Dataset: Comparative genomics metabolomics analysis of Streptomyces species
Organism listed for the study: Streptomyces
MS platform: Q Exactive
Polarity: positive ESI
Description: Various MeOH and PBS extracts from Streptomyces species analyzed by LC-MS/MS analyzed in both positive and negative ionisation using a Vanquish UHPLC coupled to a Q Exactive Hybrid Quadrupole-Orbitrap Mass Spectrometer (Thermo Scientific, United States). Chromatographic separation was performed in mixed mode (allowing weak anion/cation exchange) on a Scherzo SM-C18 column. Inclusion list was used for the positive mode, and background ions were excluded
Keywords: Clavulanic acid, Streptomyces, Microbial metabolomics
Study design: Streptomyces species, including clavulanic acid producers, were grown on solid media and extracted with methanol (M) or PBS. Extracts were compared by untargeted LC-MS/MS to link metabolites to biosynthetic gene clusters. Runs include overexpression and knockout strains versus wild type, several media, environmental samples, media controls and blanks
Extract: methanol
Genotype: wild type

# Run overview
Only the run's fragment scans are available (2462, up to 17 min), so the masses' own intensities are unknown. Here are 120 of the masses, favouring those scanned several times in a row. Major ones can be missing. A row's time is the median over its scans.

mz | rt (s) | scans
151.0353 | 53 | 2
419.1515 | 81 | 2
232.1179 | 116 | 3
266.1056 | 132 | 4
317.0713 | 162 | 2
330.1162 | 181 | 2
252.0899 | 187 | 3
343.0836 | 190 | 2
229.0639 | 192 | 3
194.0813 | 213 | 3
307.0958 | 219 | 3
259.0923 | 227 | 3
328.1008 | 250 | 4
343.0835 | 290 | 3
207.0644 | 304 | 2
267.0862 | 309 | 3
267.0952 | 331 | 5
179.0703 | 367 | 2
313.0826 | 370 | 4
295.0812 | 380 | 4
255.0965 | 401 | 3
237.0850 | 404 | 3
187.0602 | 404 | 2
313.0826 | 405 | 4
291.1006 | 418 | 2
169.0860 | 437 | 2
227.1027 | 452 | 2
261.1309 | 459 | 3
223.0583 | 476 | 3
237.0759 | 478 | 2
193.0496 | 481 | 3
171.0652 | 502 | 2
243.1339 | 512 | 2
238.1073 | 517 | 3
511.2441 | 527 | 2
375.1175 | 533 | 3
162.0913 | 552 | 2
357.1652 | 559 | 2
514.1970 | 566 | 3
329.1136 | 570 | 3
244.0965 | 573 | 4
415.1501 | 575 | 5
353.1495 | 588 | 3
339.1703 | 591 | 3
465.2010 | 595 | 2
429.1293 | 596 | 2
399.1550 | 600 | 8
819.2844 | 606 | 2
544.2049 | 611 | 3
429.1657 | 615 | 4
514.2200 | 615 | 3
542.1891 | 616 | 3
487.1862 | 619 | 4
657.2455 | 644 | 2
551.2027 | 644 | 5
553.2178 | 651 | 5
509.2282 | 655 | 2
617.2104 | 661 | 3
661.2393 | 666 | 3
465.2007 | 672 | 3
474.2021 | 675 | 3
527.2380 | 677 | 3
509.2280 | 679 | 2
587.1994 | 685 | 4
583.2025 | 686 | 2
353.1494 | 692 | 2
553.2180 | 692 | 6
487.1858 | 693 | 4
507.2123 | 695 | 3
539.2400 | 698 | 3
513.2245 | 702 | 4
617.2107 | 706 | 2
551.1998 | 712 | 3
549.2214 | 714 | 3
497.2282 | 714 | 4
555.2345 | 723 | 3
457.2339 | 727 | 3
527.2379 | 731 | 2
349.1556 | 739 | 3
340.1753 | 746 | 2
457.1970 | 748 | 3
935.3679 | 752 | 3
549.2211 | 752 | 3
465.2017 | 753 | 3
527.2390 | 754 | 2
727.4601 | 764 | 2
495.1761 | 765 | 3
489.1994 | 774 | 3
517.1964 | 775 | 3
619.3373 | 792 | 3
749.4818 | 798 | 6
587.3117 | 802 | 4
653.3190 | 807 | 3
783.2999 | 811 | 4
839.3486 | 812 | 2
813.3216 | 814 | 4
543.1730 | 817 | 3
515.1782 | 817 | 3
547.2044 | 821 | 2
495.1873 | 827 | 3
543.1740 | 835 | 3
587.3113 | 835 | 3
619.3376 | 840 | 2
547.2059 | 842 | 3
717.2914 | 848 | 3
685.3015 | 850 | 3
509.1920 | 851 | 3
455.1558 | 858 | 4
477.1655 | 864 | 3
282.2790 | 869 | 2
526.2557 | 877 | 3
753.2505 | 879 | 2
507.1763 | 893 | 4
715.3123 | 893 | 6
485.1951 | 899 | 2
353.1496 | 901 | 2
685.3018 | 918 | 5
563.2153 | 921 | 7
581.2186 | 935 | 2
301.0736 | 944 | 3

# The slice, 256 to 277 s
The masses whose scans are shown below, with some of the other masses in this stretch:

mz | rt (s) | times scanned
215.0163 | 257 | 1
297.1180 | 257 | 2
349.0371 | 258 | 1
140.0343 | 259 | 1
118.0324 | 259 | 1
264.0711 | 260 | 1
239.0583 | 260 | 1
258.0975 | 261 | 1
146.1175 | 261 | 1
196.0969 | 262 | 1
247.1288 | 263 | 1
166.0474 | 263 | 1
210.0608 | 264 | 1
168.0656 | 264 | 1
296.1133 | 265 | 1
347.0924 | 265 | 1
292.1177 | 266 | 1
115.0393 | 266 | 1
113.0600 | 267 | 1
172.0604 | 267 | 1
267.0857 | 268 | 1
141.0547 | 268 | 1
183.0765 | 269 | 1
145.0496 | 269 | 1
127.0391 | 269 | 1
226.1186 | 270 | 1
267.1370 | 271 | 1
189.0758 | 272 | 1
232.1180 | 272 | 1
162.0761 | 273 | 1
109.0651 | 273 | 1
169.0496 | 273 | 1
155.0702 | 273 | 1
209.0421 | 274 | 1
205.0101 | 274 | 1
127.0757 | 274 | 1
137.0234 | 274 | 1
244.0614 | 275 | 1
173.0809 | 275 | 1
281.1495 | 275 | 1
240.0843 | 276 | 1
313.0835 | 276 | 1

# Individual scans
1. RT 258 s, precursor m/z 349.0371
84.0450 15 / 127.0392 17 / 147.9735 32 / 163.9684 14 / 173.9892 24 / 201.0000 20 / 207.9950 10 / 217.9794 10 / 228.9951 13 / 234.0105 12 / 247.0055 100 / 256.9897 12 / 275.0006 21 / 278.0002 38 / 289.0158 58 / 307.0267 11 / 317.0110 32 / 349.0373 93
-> Precursor loses CH4O to 317.0110, C2H2O to 307.0267, C2H4O2 to 289.0158. By mass alone: 127.0392 C6H7O3+, 84.0450 C4H6NO+.

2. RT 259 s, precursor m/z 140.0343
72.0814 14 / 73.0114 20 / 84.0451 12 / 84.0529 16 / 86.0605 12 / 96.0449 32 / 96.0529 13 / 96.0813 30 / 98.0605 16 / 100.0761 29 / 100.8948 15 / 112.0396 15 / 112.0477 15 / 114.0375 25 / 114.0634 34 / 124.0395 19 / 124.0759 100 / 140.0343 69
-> Best ion formula, uncertain: C6H6NO3+. This scan alone may not settle the call. Much of the strong signal is not assigned to this ion.

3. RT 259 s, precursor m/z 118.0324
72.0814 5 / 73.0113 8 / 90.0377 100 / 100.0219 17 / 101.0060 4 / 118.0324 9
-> C4H8NOS+; most likely C4H7NOS as [M+H]+. No structure assigned. (p = 0.99).
Peak formulas, by exact mass:
- 73.0113 = C3H5S+ (loss of CH3NO)
- 90.0377 = C3H8NS+ (loss of CO)
- 100.0219 = C4H6NS+ (loss of H2O)
- 101.0060 = C4H5OS+ (loss of NH3)
- 118.0324 = C4H8NOS+ precursor
Structure candidates, most likely first:
- homocysteine thiolactone, NC1CCSC1=O as [M+H]+: 0.11
- Homocysteine, NC(CCS)C(=O)O as [M+H-H2O]+: 0.04
- something else: 0.85

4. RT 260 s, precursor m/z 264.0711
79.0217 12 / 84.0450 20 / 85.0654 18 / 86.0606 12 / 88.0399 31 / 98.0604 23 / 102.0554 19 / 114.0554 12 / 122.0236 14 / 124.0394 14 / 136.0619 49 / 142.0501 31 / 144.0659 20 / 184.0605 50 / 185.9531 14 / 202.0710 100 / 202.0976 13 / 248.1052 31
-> Precursor loses C6H8O6 to 88.0399. By mass alone: 144.0659 C6H10NO3+, 142.0501 C6H8NO3+, 136.0619 C5H6N5+, 124.0394 C6H6NO2+, 114.0554 C5H8NO2+, 102.0554 C4H8NO2+, 98.0604 C5H8NO+, 88.0399 C3H6NO2+, 86.0606 C4H8NO+, 85.0654 C5H9O+, 84.0450 C4H6NO+.

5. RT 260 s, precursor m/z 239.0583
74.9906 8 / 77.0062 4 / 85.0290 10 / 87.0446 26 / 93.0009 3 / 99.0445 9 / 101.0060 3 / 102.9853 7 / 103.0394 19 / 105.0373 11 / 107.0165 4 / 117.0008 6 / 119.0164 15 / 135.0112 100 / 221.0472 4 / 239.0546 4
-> C8H15O6S+; most likely C8H14O6S as [M+H]+. No structure assigned. (p = 0.92).
Peak formulas, by exact mass:
- 74.9906 = C2H3OS+ (loss of C6H12O5)
- 85.0290 = C4H5O2+ (loss of C4H10O4S)
- 87.0446 = C4H7O2+ (loss of C4H8O4S)
- 99.0445 = C5H7O2+ (loss of C3H8O4S)
- 102.9853 = C3H3O2S+ (loss of C5H12O4)
- 103.0394 = C4H7O3+ (loss of C4H8O3S)
- 105.0373 = C4H9OS+ (loss of C4H6O5)
- 117.0008 = C4H5O2S+ (loss of C4H10O4)
- 119.0164 = C4H7O2S+ (loss of C4H8O4)
- 135.0112 = C4H7O3S+ (loss of C4H8O3)
Structure candidates for C8H14O6S [M+H]+, most likely first:
- COC(=O)C(O)CSCC(O)C(=O)OC (in silico): 0.19
- something else: 0.81

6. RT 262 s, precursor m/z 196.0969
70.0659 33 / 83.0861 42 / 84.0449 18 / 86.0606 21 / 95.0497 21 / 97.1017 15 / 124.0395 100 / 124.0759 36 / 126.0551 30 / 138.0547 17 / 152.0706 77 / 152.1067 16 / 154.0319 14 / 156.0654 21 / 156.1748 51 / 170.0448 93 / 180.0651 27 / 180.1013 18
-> C10H14NO3+; most likely C10H13NO3 as [M+H]+. No structure assigned. (p = 0.76).
Peak formulas, by exact mass:
- 70.0659 = C4H8N+ (loss of C6H6O3)
- 83.0861 = C6H11+ (loss of C4H3NO3)
- 84.0449 = C4H6NO+ (loss of C6H8O2)
- 86.0606 = C4H8NO+ (loss of C6H6O2)
- 95.0497 = C6H7O+ (loss of C4H7NO2)
- 97.1017 = C7H13+ (loss of C3HNO3)
- 124.0395 = C6H6NO2+ (loss of C4H8O)
- 124.0759 = C7H10NO+ (loss of C3H4O2)
- 126.0551 = C6H8NO2+ (loss of C4H6O)
- 138.0547 = C7H8NO2+ (loss of C3H6O)
- 152.0706 = C8H10NO2+ (loss of C2H4O)
- 152.1067 = C9H14NO+ (loss of CO2)
- 156.0654 = C7H10NO3+ (loss of C3H4)
- 180.0651 = C9H10NO3+ (loss of CH4)

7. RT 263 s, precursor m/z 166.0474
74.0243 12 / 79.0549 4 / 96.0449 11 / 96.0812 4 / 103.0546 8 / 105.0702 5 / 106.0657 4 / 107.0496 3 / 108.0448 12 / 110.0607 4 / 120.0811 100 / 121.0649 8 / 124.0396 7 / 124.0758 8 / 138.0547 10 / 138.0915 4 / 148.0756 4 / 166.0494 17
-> Best ion formula, uncertain: C8H8NO3+.

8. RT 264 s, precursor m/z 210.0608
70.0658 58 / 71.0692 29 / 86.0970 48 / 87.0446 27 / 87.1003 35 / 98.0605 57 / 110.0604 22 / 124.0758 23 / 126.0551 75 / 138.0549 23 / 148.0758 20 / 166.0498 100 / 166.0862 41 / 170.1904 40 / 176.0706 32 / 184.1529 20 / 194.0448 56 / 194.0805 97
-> Ion formula C6H12NO7+; adduct and structure open. This scan alone may not settle the call. Much of the strong signal is not assigned to this ion.

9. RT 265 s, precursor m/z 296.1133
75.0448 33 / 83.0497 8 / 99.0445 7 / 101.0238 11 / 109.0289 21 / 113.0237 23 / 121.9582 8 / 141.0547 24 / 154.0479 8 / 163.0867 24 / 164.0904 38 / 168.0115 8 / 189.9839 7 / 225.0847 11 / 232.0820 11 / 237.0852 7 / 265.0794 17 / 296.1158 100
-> By mass alone: 163.0867 C9H11N2O+, 141.0547 C7H9O3+, 113.0237 C5H5O3+, 109.0289 C6H5O2+, 101.0238 C4H5O3+, 99.0445 C5H7O2+, 83.0497 C5H7O+.

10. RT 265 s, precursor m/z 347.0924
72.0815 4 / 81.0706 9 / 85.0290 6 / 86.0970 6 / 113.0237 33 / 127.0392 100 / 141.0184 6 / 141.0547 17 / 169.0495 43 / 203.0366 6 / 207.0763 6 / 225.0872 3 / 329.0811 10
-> By mass alone: 141.0547 C7H9O3+, 141.0184 C6H5O4+, 127.0392 C6H7O3+, 113.0237 C5H5O3+, 86.0970 C5H12N+, 85.0290 C4H5O2+.

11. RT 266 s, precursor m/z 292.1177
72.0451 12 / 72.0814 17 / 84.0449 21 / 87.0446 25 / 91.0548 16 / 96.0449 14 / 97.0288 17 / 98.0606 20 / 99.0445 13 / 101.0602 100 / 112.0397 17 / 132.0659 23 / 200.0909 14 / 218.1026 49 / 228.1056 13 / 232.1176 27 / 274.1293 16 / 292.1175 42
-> Best ion formula, uncertain: C15H18NO5+. (p = 0.84).
Peak formulas, by exact mass:
- 72.0451 = C3H6NO+
- 72.0814 = C4H10N+
- 84.0449 = C4H6NO+
- 87.0446 = C4H7O2+
- 91.0548 = C7H7+
- 96.0449 = C5H6NO+ (loss of C10H12O4)
- 97.0288 = C5H5O2+ (loss of C10H13NO3)
- 98.0606 = C5H8NO+ (loss of C10H10O4)
- 99.0445 = C5H7O2+ (loss of C10H11NO3)
- 101.0602 = C5H9O2+ (loss of C10H9NO3)
- 112.0397 = C5H6NO2+ (loss of C10H12O3)
- 132.0659 = C5H10NO3+ (loss of C10H8O2)
- 292.1175 = C15H18NO5+ precursor

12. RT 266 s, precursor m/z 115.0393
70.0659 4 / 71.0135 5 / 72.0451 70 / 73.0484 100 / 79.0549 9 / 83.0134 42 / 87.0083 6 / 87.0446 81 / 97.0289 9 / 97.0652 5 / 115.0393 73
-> Best ion formula, uncertain: C5H7O3+. May be an in-source fragment.

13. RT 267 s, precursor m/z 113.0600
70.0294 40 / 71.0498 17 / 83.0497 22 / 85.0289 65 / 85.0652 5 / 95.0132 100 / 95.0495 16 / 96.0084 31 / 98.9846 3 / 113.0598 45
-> Ion formula C6H9O2+; adduct and structure open. May be an in-source fragment.

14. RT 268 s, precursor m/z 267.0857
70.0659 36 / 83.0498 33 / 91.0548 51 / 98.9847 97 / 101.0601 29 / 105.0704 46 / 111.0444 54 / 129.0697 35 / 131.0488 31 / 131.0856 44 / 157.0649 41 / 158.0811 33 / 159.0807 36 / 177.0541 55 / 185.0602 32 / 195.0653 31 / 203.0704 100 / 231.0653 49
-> Precursor loses 2 H2O to 231.0653, CH2O2 + H2O to 203.0704, C6H8O6 to 91.0548. By mass alone: 158.0811 C7H12NO3+, 131.0856 C10H11+, 111.0444 C6H7O2+, 105.0704 C8H9+, 101.0601 C5H9O2+, 91.0548 C7H7+, 83.0498 C5H7O+.

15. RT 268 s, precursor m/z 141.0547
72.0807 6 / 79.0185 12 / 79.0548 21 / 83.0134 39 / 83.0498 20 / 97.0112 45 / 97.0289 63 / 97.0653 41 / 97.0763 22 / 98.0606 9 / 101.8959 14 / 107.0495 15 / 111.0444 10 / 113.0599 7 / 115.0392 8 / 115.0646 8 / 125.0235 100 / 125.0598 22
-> Ion formula C7H9O3+; adduct and structure open. (p = 0.98).
Peak formulas, by exact mass:
- 79.0185 = C5H3O+ (loss of C2H6O2)
- 79.0548 = C6H7+ (loss of CH2O3)
- 83.0134 = C4H3O2+ (loss of C3H6O)
- 83.0498 = C5H7O+ (loss of C2H2O2)
- 97.0289 = C5H5O2+ (loss of C2H4O)
- 97.0653 = C6H9O+ (loss of CO2)
- 111.0444 = C6H7O2+ (loss of CH2O)
- 113.0599 = C6H9O2+ (loss of CO)
- 115.0392 = C5H7O3+ (loss of C2H2)
- 125.0235 = C6H5O3+ (loss of CH4)

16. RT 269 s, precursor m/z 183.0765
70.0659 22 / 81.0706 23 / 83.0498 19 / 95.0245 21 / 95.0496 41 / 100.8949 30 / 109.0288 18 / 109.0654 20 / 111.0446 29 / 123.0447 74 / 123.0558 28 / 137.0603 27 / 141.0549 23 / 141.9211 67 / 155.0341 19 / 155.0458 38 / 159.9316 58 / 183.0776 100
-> C8H11N2O3+; most likely C8H10N2O3 as [M+H]+. No structure assigned. (p = 0.84).
Peak formulas, by exact mass:
- 70.0659 = C4H8N+ (loss of C4H3NO3)
- 81.0706 = C6H9+ (loss of C2H2N2O3)
- 83.0498 = C5H7O+ (loss of C3H4N2O2)
- 95.0245 = C4H3N2O+ (loss of C4H8O2)
- 95.0496 = C6H7O+ (loss of C2H4N2O2)
- 109.0288 = C6H5O2+ (loss of C2H6N2O)
- 109.0654 = C7H9O+ (loss of CH2N2O2)
- 111.0446 = C6H7O2+ (loss of C2H4N2O)
- 123.0447 = C7H7O2+ (loss of CH4N2O)
- 123.0558 = C6H7N2O+ (loss of C2H4O2)
- 141.0549 = C7H9O3+ (loss of CH2N2)
- 155.0458 = C6H7N2O3+ (loss of C2H4)
- 183.0776 = C8H11N2O3+ precursor

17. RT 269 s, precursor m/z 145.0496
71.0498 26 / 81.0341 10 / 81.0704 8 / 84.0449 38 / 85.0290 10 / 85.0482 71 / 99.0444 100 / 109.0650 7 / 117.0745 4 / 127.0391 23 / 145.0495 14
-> Ion formula C6H9O4+; adduct and structure open. (p = 1.00).
Peak formulas, by exact mass:
- 71.0498 = C4H7O+ (loss of C2H2O3)
- 81.0341 = C5H5O+ (loss of CH2O2 + H2O)
- 85.0290 = C4H5O2+ (loss of C2H4O2)
- 99.0444 = C5H7O2+ (loss of CH2O2)
- 127.0391 = C6H7O3+ (loss of H2O)
- 145.0495 = C6H9O4+ precursor

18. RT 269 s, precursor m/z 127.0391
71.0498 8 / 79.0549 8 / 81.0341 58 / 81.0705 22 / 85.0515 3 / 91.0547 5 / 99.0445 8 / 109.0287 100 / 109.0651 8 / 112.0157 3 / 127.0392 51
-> Ion formula C6H7O3+; adduct and structure open. (p = 1.00).
Peak formulas, by exact mass:
- 71.0498 = C4H7O+ (loss of C2O2)
- 81.0341 = C5H5O+ (loss of CH2O2)
- 99.0445 = C5H7O2+ (loss of CO)
- 109.0287 = C6H5O2+ (loss of H2O)
- 127.0392 = C6H7O3+ precursor

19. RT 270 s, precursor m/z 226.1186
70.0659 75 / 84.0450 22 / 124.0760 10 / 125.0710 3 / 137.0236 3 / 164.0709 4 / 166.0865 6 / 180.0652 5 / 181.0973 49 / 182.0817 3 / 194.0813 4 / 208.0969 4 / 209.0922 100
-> C10H16N3O3+; most likely C10H15N3O3 as [M+H]+. No structure assigned. (p = 0.85). Likely class: Carboxylic acids and derivatives.
Peak formulas, by exact mass:
- 70.0659 = C4H8N+ (loss of C6H8N2O3)
- 84.0450 = C4H6NO+ (loss of C6H10N2O2)
- 124.0760 = C7H10NO+ (loss of C3H6N2O2)
- 164.0709 = C9H10NO2+ (loss of CH6N2O)
- 166.0865 = C9H12NO2+ (loss of CH4N2O)
- 180.0652 = C9H10NO3+ (loss of CH6N2)
- 181.0973 = C9H13N2O2+ (loss of CH3NO)
- 209.0922 = C10H13N2O3+ (loss of NH3)
Structure candidates for C10H15N3O3 [M+H]+, most likely first:
- NC(=O)CCC1NC(=O)C2CCCN2C1=O (in silico): 0.20
- NC(=O)C1CCC(=O)N2CCCC2C(=O)N1: 0.04
- NC(=O)C1CCCN1C(=O)C1CCC(=O)N1: 0.03
- something else: 0.73

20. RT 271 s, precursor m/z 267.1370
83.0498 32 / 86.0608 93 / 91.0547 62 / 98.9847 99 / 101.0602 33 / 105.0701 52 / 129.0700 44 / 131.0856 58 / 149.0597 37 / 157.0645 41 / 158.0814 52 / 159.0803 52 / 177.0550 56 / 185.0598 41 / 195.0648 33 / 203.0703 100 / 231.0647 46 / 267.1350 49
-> By mass alone: 131.0856 C10H11+, 129.0700 C10H9+, 105.0701 C8H9+, 101.0602 C5H9O2+, 91.0547 C7H7+, 83.0498 C5H7O+.

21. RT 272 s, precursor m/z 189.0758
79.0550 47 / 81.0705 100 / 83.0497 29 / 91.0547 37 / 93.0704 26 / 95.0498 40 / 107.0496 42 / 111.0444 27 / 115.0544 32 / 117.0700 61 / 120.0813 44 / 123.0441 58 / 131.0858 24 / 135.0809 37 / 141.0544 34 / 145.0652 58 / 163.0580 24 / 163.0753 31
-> By mass alone: 135.0809 C9H11O+, 123.0441 C7H7O2+, 120.0813 C8H10N+, 111.0444 C6H7O2+, 95.0498 C6H7O+, 83.0497 C5H7O+, 81.0705 C6H9+.

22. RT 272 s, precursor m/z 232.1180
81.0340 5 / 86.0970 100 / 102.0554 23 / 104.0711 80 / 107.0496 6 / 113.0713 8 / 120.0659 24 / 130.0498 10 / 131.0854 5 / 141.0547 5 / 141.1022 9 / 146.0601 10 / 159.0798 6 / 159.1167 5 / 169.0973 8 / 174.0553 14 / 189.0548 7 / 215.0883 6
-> C10H18NO5+; most likely C10H17NO5 as [M+H]+. No structure assigned. (p = 0.82).
Peak formulas, by exact mass:
- 81.0340 = C5H5O+ (loss of C5H13NO4)
- 86.0970 = C5H12N+ (loss of C5H6O5)
- 102.0554 = C4H8NO2+ (loss of C6H10O3)
- 104.0711 = C4H10NO2+ (loss of C6H8O3)
- 107.0496 = C7H7O+
- 120.0659 = C4H10NO3+ (loss of C6H8O2)
- 130.0498 = C5H8NO3+ (loss of C5H10O2)
- 141.0547 = C7H9O3+ (loss of C3H9NO2)
- 146.0601 = C9H8NO+

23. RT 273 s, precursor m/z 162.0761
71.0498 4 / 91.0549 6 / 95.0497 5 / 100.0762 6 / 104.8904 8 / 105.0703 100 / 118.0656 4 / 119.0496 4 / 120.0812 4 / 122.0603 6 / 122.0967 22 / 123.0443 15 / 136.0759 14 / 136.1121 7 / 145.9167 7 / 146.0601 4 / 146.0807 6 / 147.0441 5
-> Ion formula C6H12NO4+; adduct and structure open. This scan alone may not settle the call. Much of the strong signal is not assigned to this ion.

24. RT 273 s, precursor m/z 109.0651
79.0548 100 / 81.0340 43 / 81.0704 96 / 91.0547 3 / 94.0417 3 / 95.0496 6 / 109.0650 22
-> Ion formula C7H9O+; adduct and structure open. (p = 1.00).
Peak formulas, by exact mass:
- 79.0548 = C6H7+ (loss of CH2O)
- 81.0340 = C5H5O+ (loss of C2H4)
- 81.0704 = C6H9+ (loss of CO)
- 95.0496 = C6H7O+ (loss of CH2)
- 109.0650 = C7H9O+ precursor

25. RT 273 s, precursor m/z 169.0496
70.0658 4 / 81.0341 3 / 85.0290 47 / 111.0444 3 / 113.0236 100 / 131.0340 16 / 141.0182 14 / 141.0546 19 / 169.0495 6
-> Ion formula C8H9O4+; adduct and structure open. (p = 0.99).
Peak formulas, by exact mass:
- 85.0290 = C4H5O2+ (loss of C4H4O2)
- 113.0236 = C5H5O3+ (loss of C3H4O)
- 131.0340 = C5H7O4+ (loss of C3H2)
- 141.0182 = C6H5O4+ (loss of C2H4)
- 141.0546 = C7H9O3+ (loss of CO)
- 169.0495 = C8H9O4+ precursor

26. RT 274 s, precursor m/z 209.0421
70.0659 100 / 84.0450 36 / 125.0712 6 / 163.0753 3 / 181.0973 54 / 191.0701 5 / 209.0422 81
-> Not annotated.

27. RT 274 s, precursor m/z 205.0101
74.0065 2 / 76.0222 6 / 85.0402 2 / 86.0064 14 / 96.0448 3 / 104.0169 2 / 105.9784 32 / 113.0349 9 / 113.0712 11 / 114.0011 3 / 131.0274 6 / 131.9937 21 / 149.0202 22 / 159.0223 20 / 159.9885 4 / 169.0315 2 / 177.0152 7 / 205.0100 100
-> Best ion formula, uncertain: C6H9N2O2S2+. (p = 0.69).
Peak formulas, by exact mass:
- 74.0065 = C2H4NS+ (loss of C4H5NO2S)
- 76.0222 = C2H6NS+ (loss of C4H3NO2S)
- 85.0402 = C3H5N2O+ (loss of C3H4OS2)
- 86.0064 = C3H4NS+ (loss of C3H5NO2S)
- 96.0448 = C5H6NO+ (loss of CH3NOS2)
- 104.0169 = C3H6NOS+ (loss of C3H3NOS)
- 105.9784 = C2H4NS2+ (loss of C4H5NO2)
- 113.0349 = C4H5N2O2+ (loss of C2H4S2)
- 113.0712 = C5H9N2O+ (loss of COS2)
- 114.0011 = C4H4NOS+ (loss of C2H5NOS)
- 131.0274 = C4H7N2OS+ (loss of C2H2OS)
- 131.9937 = C4H6NS2+ (loss of C2H3NO2)
- 149.0202 = C4H9N2S2+ (loss of C2O2)
- 159.0223 = C5H7N2O2S+ (loss of CH2S)
- 159.9885 = C5H6NOS2+ (loss of CH3NO)
- 177.0152 = C5H9N2OS2+ (loss of CO)
- 205.0100 = C6H9N2O2S2+ precursor

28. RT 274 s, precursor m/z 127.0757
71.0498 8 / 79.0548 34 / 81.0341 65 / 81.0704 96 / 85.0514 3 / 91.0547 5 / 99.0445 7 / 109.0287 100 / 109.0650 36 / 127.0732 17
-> C7H11O2+; most likely C7H10O2 as [M+H]+. No structure assigned. (p = 0.77).
Peak formulas, by exact mass:
- 71.0498 = C4H7O+ (loss of C3H4O)
- 79.0548 = C6H7+ (loss of CH4O2)
- 81.0341 = C5H5O+ (loss of C2H6O)
- 81.0704 = C6H9+ (loss of CH2O2)
- 91.0547 = C7H7+ (loss of 2 H2O)
- 99.0445 = C5H7O2+ (loss of C2H4)
- 109.0650 = C7H9O+ (loss of H2O)
Structure candidates for C7H10O2 [M+H]+, most likely first:
- 2-(Ethoxymethyl)furan, CCOCc1ccco1: 0.34
- 6-heptynoic acid, C#CCCCCC(=O)O: 0.08
- 3-propylcyclobutane-1,2-dione, CCCC1CC(=O)C1=O: 0.03
- something else: 0.55

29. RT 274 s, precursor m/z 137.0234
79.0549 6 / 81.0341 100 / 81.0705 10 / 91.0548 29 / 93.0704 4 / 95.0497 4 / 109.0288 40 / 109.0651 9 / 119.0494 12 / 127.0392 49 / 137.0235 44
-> Ion formula C7H5O3+; adduct and structure open. (p = 1.00).
Peak formulas, by exact mass:
- 81.0341 = C5H5O+ (loss of C2O2)
- 109.0288 = C6H5O2+ (loss of CO)
- 137.0235 = C7H5O3+ precursor

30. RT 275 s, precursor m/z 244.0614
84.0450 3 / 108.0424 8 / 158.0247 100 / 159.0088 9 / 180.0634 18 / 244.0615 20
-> Formula candidates: C8H15NNaO4S+ 0.11.

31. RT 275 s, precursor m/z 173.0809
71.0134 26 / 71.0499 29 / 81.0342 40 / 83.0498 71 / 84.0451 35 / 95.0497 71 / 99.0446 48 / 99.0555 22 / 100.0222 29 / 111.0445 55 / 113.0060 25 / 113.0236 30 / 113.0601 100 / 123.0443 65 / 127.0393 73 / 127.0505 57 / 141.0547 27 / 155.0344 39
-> Precursor loses CH4O to 141.0547, C2H6O to 127.0393, C2H4O2 to 113.0601. By mass alone: 141.0547 C7H9O3+, 127.0505 C5H7N2O2+, 127.0393 C6H7O3+, 113.0601 C6H9O2+, 113.0236 C5H5O3+, 111.0445 C6H7O2+, 99.0555 C4H7N2O+, 99.0446 C5H7O2+, 95.0497 C6H7O+.

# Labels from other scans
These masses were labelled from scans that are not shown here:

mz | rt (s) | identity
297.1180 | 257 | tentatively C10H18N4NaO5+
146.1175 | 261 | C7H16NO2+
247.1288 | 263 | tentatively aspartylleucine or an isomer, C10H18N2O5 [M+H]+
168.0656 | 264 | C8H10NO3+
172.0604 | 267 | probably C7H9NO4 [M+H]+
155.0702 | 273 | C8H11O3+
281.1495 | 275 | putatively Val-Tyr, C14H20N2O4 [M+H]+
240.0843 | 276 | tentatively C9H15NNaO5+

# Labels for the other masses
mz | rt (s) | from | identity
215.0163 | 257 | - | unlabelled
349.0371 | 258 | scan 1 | unlabelled
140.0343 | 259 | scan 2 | tentatively C6H6NO3+ (the spectrum may be mixed)
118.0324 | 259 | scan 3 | probably C4H7NOS [M+H]+
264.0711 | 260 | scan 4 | unlabelled
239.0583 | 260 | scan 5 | probably C8H14O6S [M+H]+
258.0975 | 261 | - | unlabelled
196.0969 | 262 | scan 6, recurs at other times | probably C10H13NO3 [M+H]+ (perhaps background, or a peak's tail)
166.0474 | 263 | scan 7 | tentatively C8H8NO3+
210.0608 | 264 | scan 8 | probably C6H12NO7+ (the spectrum may be mixed)
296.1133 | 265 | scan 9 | unlabelled
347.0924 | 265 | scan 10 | unlabelled
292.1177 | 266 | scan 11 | tentatively C15H18NO5+
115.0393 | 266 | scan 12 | tentatively C5H7O3+
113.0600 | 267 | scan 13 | probably C6H9O2+
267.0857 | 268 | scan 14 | unlabelled
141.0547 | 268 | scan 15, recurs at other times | C7H9O3+ (perhaps background, or a peak's tail)
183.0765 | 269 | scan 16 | probably C8H10N2O3 [M+H]+
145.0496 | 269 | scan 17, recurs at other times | C6H9O4+ (perhaps background, or a peak's tail)
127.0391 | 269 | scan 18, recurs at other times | C6H7O3+ (perhaps background, or a peak's tail)
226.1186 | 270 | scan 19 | probably C10H15N3O3 [M+H]+
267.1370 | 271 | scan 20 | unlabelled
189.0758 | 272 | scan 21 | unlabelled
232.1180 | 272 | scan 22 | probably C10H17NO5 [M+H]+
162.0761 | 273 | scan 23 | probably C6H12NO4+ (the spectrum may be mixed)
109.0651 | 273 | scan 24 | C7H9O+
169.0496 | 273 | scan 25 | C8H9O4+
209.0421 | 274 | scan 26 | unlabelled
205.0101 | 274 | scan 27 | tentatively C6H9N2O2S2+
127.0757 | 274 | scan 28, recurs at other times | probably C7H10O2 [M+H]+ (perhaps background, or a peak's tail)
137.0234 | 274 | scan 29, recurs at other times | C7H5O3+ (perhaps background, or a peak's tail)
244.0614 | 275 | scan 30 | unlabelled
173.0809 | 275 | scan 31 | unlabelled
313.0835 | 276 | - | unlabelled